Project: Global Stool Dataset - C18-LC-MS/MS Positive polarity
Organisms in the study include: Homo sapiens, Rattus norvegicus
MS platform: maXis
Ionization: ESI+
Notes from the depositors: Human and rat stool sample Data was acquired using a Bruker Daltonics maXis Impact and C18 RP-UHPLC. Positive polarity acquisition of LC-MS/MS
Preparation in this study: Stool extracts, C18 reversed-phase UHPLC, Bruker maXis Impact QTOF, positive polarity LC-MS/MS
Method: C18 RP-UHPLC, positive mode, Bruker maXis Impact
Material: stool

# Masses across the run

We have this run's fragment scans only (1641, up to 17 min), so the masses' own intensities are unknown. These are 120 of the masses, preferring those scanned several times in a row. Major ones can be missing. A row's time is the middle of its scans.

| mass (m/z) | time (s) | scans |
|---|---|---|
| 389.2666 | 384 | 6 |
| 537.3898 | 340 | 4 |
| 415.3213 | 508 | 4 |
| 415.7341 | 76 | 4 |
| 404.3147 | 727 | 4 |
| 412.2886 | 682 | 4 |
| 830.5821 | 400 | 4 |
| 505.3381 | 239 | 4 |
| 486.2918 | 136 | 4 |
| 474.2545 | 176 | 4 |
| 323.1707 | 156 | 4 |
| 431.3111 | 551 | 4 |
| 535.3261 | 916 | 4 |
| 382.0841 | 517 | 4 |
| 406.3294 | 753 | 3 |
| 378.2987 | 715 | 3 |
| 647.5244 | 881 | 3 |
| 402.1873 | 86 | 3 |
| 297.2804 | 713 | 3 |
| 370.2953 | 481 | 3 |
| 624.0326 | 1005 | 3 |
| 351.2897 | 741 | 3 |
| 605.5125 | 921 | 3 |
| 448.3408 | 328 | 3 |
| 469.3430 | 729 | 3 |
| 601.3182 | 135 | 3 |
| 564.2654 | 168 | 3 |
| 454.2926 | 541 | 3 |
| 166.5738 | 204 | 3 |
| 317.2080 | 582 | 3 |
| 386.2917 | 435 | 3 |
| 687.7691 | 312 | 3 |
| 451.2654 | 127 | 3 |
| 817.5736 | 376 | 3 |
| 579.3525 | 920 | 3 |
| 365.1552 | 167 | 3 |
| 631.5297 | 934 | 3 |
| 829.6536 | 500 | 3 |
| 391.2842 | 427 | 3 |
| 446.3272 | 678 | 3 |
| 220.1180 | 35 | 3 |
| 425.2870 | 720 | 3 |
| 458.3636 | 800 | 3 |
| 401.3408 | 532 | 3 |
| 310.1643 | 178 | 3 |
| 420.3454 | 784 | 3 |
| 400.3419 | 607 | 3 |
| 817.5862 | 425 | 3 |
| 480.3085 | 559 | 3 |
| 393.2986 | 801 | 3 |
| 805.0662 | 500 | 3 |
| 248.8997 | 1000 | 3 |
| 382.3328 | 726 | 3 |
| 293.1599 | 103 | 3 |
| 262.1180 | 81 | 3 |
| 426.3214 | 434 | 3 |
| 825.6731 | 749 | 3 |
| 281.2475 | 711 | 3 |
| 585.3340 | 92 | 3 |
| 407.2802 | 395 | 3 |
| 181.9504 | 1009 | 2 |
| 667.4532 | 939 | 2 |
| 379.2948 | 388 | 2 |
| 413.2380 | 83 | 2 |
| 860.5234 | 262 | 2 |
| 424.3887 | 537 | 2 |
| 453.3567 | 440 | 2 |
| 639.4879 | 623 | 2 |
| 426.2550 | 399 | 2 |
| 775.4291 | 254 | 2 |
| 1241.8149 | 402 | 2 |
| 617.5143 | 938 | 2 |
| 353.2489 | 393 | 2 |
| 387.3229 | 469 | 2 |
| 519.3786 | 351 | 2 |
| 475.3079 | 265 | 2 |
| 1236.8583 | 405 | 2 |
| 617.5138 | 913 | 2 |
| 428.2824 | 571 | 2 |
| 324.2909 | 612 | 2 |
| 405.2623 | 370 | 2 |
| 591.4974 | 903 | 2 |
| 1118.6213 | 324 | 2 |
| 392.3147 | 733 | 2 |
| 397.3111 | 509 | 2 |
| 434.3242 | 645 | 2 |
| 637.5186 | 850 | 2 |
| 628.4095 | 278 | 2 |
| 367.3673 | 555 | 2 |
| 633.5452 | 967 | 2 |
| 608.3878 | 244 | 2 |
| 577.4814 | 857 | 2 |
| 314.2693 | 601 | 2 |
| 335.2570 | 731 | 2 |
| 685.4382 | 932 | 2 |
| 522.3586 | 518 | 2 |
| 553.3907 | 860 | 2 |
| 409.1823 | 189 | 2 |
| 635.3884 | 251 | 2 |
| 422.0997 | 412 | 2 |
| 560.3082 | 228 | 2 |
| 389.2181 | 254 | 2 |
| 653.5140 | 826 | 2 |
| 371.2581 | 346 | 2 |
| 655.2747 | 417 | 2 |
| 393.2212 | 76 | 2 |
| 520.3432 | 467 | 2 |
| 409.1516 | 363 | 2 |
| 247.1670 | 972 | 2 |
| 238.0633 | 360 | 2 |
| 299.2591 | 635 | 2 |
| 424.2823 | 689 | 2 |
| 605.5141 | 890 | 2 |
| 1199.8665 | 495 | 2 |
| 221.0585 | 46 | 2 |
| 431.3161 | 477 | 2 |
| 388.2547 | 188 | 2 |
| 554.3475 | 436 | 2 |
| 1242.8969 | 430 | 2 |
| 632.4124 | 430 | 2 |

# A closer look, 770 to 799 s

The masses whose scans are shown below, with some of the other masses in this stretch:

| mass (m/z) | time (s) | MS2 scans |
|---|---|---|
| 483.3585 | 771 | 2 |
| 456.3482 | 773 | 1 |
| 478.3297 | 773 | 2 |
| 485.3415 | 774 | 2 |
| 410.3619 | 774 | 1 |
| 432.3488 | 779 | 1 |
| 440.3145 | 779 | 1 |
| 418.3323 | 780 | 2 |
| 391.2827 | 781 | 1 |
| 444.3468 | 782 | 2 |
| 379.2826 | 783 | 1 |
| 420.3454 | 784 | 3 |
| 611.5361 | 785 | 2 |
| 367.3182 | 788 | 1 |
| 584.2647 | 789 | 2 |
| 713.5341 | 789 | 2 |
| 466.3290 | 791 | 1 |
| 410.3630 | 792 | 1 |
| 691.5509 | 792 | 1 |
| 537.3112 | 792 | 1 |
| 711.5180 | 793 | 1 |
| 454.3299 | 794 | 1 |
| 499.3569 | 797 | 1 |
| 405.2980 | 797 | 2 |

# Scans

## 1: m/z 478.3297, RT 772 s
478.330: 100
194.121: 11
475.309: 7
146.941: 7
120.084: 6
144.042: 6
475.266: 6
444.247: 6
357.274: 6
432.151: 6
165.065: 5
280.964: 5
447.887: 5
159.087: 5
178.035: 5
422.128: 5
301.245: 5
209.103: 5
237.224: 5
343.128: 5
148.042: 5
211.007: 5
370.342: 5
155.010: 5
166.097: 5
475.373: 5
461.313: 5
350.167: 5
Composition C29H45NNaO3+; not identified further. This ion alone may not settle the call.

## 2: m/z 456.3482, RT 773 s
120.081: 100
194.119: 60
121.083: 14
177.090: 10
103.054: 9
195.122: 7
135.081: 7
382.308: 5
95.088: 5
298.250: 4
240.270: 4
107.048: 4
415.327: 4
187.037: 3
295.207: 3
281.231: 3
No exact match. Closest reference: FA 18:2 amide of phenylalanine ([M+H]+ 428.3159), shifted by +28.0313 (+C2H4). Likely C29H45NO3, observed as [M+H]+. The scaffold is a hypothesis.
Annotated peaks:
  m/z 194.119 C11H16NO2+
  m/z 177.090 C11H13O2+
  m/z 135.081 C9H11O+
  m/z 120.081 C8H10N+
  m/z 107.048 C7H7O+
  m/z 103.054 C8H7+

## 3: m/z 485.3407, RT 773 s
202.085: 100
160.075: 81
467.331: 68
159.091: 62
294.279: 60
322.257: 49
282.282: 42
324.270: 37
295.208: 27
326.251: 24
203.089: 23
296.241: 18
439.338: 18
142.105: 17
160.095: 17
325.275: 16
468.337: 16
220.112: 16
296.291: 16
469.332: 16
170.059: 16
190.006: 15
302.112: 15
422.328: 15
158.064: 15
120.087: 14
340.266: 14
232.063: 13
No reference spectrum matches. Tentative formulas, best first: C26H49N2O4S+ 0.56. If right, neutral C26H48N2O4S, [M+H]+. If C26H49N2O4S+: peaks explained: 467.331 C26H47N2O3S+, 439.338 C25H47N2O2S+, 340.266 C20H38NOS+, 326.251 C19H36NOS+, 322.257 C20H36NS+, 296.241 C18H34NS+, 295.208 C18H31OS+, 294.279 C19H36NO+, 232.063 C9H14NO4S+, 220.112 C16H14N+, 202.085 C12H12NO2+, 170.059 C11H8NO+, 160.075 C10H10NO+, 159.091 C10H11N2+, 158.064 C7H12NOS+. Mass differences fit H2O to 467.331.

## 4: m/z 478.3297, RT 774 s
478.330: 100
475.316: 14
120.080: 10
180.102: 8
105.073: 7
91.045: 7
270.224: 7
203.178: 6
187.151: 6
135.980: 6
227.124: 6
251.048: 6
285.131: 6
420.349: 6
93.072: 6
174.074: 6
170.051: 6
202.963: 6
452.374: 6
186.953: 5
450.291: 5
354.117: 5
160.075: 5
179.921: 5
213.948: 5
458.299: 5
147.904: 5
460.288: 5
Comes out with scan 2, and the two masses fit one molecule, C29H45NO3, as [M+H]+ there and [M+Na]+ here. So this ion is probably C29H45NNaO3+.

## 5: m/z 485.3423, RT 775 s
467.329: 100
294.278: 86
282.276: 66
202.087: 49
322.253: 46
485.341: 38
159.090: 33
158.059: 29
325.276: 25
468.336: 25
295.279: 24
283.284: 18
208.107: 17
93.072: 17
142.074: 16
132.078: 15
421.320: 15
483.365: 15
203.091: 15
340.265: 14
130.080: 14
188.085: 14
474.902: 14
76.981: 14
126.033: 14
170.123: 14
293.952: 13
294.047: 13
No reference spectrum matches. No formula scored well. Mass differences fit H2O to 467.329.

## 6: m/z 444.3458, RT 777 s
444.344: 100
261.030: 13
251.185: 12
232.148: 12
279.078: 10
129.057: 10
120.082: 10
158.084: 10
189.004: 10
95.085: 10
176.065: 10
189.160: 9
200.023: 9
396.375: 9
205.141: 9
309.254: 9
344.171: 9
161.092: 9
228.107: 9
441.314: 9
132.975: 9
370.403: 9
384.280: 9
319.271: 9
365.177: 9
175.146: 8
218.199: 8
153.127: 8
Composition C28H46NO3+; not identified further. A better scan would help confirm this.

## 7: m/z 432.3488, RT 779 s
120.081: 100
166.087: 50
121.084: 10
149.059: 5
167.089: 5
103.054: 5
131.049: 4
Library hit: CCCCCCCCCCCCCCCCCC(=O)NC(Cc1ccccc1)C(=O)O; C27H45NO3; [M+H]+. Branching and double-bond position are not determined by this spectrum.
Annotated peaks:
  m/z 166.087 C9H12NO2+
  m/z 149.059 C9H9O2+
  m/z 131.049 C9H7O+
  m/z 120.081 C8H10N+
  m/z 103.054 C8H7+

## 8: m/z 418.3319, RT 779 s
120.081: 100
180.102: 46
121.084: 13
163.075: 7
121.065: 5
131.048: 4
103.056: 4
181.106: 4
C26H44NO3+; most likely C26H43NO3 as [M+H]+. No structure assigned. Estimated probability 0.96. Likely class: Carboxylic acids and derivatives.
Possible structures for C26H43NO3 [M+H]+ (probability):
  methyl (2S)-2-(hexadecanoylamino)-3-phenylpropanoate, CCCCCCCCCCCCCCCC(=O)NC(Cc1ccccc1)C(=O)OC (in silico) 0.24
  something else 0.76
Annotated peaks:
  m/z 180.102 C10H14NO2+
  m/z 163.075 C10H11O2+
  m/z 131.048 C9H7O+
  m/z 121.065 C8H9O+
  m/z 120.081 C8H10N+

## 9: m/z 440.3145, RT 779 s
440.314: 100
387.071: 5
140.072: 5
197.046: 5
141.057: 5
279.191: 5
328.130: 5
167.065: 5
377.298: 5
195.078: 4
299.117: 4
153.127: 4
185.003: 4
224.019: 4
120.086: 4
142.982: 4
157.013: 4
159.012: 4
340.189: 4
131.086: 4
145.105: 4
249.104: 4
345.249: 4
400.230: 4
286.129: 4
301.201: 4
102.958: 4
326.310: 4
Comes out with scan 8, and together they fit one molecule, C26H43NO3, as [M+H]+ there and [M+Na]+ here. So this ion is probably C26H43NNaO3+.

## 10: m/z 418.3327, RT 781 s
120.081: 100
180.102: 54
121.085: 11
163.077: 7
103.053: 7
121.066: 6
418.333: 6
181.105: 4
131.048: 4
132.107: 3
C26H44NO3+; most likely C26H43NO3 as [M+H]+. No structure assigned. Estimated probability 0.93. Likely class: Carboxylic acids and derivatives.
Possible structures for C26H43NO3 [M+H]+ (probability):
  methyl (2S)-2-(hexadecanoylamino)-3-phenylpropanoate, CCCCCCCCCCCCCCCC(=O)NC(Cc1ccccc1)C(=O)OC (in silico) 0.24
  something else 0.76
Annotated peaks:
  m/z 418.333 precursor
  m/z 180.102 C10H14NO2+
  m/z 120.081 C8H10N+
  m/z 103.053 C8H7+

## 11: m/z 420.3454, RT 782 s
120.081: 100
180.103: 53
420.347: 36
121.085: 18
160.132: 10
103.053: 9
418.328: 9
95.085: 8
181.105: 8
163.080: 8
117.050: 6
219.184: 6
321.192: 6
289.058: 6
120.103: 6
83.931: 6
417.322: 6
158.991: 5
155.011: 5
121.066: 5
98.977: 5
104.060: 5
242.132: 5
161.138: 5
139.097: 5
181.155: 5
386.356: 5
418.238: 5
Best ion formula, uncertain: C26H46NO3+. Estimated probability 0.80.
Annotated peaks:
  m/z 420.347 precursor
  m/z 180.103 C10H14NO2+
  m/z 160.132 C8H18NO2+
  m/z 120.103 C5H14NO2+
  m/z 120.081 C8H10N+
  m/z 103.053 C8H7+
  m/z 95.085 C7H11+

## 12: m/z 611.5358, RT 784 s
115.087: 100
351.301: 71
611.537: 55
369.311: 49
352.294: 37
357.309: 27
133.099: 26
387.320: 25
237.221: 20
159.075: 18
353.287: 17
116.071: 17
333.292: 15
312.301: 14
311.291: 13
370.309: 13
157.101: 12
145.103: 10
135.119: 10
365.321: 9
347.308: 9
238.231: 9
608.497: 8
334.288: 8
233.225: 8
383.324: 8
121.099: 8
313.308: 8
C36H71N2O5+; most likely C36H70N2O5 as [M+H]+. No structure assigned. Estimated probability 0.98. Likely class: Carboxylic acids and derivatives.
Possible structures for C36H70N2O5 [M+H]+ (probability):
  CCCCCCCCCCCCCC(CC(=O)NC(CCCN)C(=O)O)OC(=O)CCCCCCCCCCCC(C)C (in silico) 0.08
  CCCCCCCCCCCCCC(=O)OC(CCCCCCCC)CCCCCCCC(=O)NC(CCCN)C(=O)O 0.05
  CC(C)CCCCCCCCCCCC(=O)OC(CCCCCCCCCCC(C)C)CC(=O)NC(CCCN)C(=O)O (in silico) 0.03
  something else 0.84
Annotated peaks:
  m/z 611.537 precursor
  m/z 387.320 C21H43N2O4+
  m/z 383.324 C22H43N2O3+
  m/z 369.311 C21H41N2O3+
  m/z 357.309 C20H41N2O3+
  m/z 351.301 C21H39N2O2+
  m/z 333.292 C21H37N2O+
  m/z 313.308 C20H41O2+
  m/z 237.221 C16H29O+
  m/z 233.225 C17H29+
  m/z 157.101 C12H13+
  m/z 116.071 C5H10NO2+
  m/z 115.087 C5H11N2O+

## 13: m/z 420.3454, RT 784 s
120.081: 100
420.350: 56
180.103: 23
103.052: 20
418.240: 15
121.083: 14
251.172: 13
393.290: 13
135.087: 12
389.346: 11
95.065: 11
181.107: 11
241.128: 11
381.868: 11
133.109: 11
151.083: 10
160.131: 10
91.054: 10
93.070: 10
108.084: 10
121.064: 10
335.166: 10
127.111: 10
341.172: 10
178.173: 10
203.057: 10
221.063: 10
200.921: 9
Best ion formula, uncertain: C26H46NO3+. A better scan would help confirm this.

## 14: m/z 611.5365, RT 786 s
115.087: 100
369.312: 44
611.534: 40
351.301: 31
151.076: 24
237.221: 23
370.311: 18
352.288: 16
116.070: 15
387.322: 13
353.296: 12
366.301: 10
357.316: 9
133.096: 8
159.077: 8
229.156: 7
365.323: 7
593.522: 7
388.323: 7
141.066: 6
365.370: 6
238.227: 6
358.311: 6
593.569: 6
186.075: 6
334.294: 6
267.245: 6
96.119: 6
C36H71N2O5+; most likely C36H70N2O5 as [M+H]+. No structure assigned. Estimated probability 0.99. Likely class: Carboxylic acids and derivatives.
Possible structures for C36H70N2O5 [M+H]+ (probability):
  CCCCCCCCCCCCCC(CC(=O)NC(CCCN)C(=O)O)OC(=O)CCCCCCCCCCCC(C)C (in silico) 0.10
  NAOrn 15:0/16:0, CCCCCCCCCCCCCCC(=O)OC(CCCCCCCC)CCCCCCC(=O)NC(CCCN)C(=O)O 0.05
  CC(C)CCCCCCCCCCCC(=O)OC(CCCCCCCCCCC(C)C)CC(=O)NC(CCCN)C(=O)O (in silico) 0.04
  CCCCCCCCCCCCCCC(=O)OC(CCCCCCCCCCCCC)CC(=O)NC(CCCN)C(=O)O (in silico) 0.04
  something else 0.77
Annotated peaks:
  m/z 611.534 precursor
  m/z 593.522 C36H69N2O4+ loss of H2O
  m/z 387.322 C21H43N2O4+
  m/z 369.312 C21H41N2O3+
  m/z 366.301 C22H40NO3+
  m/z 351.301 C21H39N2O2+
  m/z 334.294 C18H40NO4+
  m/z 237.221 C16H29O+
  m/z 186.075 C8H12NO4+
  m/z 159.077 C6H11N2O3+
  m/z 151.076 C9H11O2+
  m/z 141.066 C6H9N2O2+
  m/z 133.096 C5H13N2O2+
  m/z 116.070 C5H10NO2+
  m/z 115.087 C5H11N2O+

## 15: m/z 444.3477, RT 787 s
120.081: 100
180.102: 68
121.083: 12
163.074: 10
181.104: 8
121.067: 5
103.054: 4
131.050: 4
C28H46NO3+; most likely C28H45NO3 as [M+H]+. No structure assigned. Estimated probability 0.98. Likely class: Carboxylic acids and derivatives.
Possible structures for C28H45NO3 [M+H]+ (probability):
  CCCCCCCCCCCCCCCC=CC(=O)NC(Cc1ccccc1)C(=O)OC (in silico) 0.19
  something else 0.81
Annotated peaks:
  m/z 180.102 C10H14NO2+
  m/z 163.074 C10H11O2+
  m/z 120.081 C8H10N+
  m/z 103.054 C8H7+

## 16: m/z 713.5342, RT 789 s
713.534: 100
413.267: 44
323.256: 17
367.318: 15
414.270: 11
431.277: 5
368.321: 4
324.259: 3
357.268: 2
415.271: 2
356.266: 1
C42H74NaO7+; most likely C42H74O7 as [M+Na]+. No structure assigned. This ion alone may not settle the call. Estimated probability 0.82.
Annotated peaks:
  m/z 713.534 precursor
  m/z 413.267 C24H38NaO4+

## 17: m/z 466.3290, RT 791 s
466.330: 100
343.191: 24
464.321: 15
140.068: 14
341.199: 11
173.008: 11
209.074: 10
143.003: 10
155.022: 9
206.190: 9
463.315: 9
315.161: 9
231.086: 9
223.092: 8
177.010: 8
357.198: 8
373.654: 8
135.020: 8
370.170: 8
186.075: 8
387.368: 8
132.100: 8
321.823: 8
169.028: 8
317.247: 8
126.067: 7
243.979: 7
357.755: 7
Composition C28H45NNaO3+; not identified further. This ion alone may not settle the call.

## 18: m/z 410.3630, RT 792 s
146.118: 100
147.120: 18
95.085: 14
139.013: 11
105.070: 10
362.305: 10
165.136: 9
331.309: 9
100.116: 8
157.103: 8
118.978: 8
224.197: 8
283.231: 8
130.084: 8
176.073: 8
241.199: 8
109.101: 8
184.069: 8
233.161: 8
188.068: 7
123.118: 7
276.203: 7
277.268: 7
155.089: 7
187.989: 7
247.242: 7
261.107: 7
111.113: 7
Composition C25H48NO3+; not identified further. Estimated probability 0.91.
Annotated peaks:
  m/z 362.305 C23H40NO2+
  m/z 247.242 C18H31+
  m/z 146.118 C7H16NO2+
  m/z 123.118 C9H15+
  m/z 109.101 C8H13+
  m/z 105.070 C8H9+
  m/z 95.085 C7H11+

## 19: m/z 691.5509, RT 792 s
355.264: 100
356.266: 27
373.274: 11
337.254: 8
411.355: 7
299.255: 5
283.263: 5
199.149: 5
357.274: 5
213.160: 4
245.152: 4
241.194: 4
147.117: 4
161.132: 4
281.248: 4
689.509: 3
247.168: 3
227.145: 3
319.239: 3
Appears at about the same time as scan 16, and the two masses fit one molecule, C42H74O7, as [M+Na]+ there and [M+H]+ here. So this ion is probably C42H75O7+.
Possible structures for C42H74O7 [M+H]+ (probability):
  CCCCCCC(O)CCCCCCCCCCC(=O)OC1CCC2(C)C(C1)CC(O)C1C2CC(O)C2(C)C(C(C)CCC(=O)O)CCC12 (in silico) 0.13
  CC(CCC(=O)OCCCCCCCCCCCCCCCCCC(=O)O)C1CCC2C3C(O)CC4CC(O)CCC4(C)C3CC(O)C12C (in silico) 0.06
  something else 0.81
Annotated peaks:
  m/z 373.274 C24H37O3+
  m/z 355.264 C24H35O2+
  m/z 337.254 C24H33O+
  m/z 299.255 C18H35O3+
  m/z 283.263 C18H35O2+
  m/z 245.152 C16H21O2+
  m/z 241.194 C18H25+
  m/z 199.149 C15H19+

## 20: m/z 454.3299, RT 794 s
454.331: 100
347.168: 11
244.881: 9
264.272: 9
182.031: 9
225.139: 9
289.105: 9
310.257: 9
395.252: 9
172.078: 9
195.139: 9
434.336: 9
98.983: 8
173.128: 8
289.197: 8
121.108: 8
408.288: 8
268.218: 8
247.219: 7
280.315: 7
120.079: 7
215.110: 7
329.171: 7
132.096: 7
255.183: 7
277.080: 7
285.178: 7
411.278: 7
Best ion formula, uncertain: C27H45NNaO3+. This ion alone may not settle the call.

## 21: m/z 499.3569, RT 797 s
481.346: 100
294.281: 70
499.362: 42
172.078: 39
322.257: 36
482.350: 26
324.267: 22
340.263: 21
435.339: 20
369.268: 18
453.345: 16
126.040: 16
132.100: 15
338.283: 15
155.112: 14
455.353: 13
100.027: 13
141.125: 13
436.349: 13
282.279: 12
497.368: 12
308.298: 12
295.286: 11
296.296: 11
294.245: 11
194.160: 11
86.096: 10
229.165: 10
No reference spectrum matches. No formula scored well. Mass differences fit H2O to 481.346, CH2O2 + H2O to 435.339. By mass alone: 86.096 C5H12N+.

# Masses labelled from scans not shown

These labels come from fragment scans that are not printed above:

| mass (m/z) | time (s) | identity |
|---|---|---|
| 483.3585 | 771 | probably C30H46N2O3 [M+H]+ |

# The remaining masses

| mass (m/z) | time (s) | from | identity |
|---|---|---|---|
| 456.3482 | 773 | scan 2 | probably C29H45NO3 [M+H]+ |
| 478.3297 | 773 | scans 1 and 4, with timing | probably [M+Na]+ of the molecule that gives 456.3482 (C29H45NO3) |
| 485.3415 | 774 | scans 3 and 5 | unlabelled |
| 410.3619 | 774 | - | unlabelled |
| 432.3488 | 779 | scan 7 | putatively CCCCCCCCCCCCCCCCCC(=O)NC(Cc1ccccc1)C(=O)O or an isomer, C27H45NO3 [M+H]+ |
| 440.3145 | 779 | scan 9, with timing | probably [M+Na]+ of the molecule that gives 418.3323 (C26H43NO3) |
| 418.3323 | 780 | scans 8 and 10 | probably C26H43NO3 [M+H]+ |
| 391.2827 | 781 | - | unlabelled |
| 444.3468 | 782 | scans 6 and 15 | probably C28H45NO3 [M+H]+ |
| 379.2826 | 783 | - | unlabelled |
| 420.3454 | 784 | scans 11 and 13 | tentatively C26H46NO3+ |
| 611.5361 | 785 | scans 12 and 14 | probably C36H70N2O5 [M+H]+ |
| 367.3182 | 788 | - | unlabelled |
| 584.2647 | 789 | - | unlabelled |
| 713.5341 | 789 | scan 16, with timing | probably [M+Na]+ of the molecule that gives 691.5509 (C42H74O7) |
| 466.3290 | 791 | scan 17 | probably C28H45NNaO3+ |
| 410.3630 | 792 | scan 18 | C25H48NO3+ |
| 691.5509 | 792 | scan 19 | probably C42H74O7 [M+H]+ |
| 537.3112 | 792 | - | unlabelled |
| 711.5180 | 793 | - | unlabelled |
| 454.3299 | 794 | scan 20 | tentatively C27H45NNaO3+ |
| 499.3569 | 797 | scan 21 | unlabelled |
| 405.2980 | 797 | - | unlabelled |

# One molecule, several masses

- At 773 s, 2 masses probably come from one molecule, C29H45NO3: 456.3482 [M+H]+ and 478.3297 [M+Na]+.
- At 780 s, 2 masses probably come from one molecule, C26H43NO3: 418.3323 [M+H]+ and 440.3145 [M+Na]+.
- At 792 s, 2 masses probably come from one molecule, C42H74O7: 691.5509 [M+H]+ and 713.5341 [M+Na]+.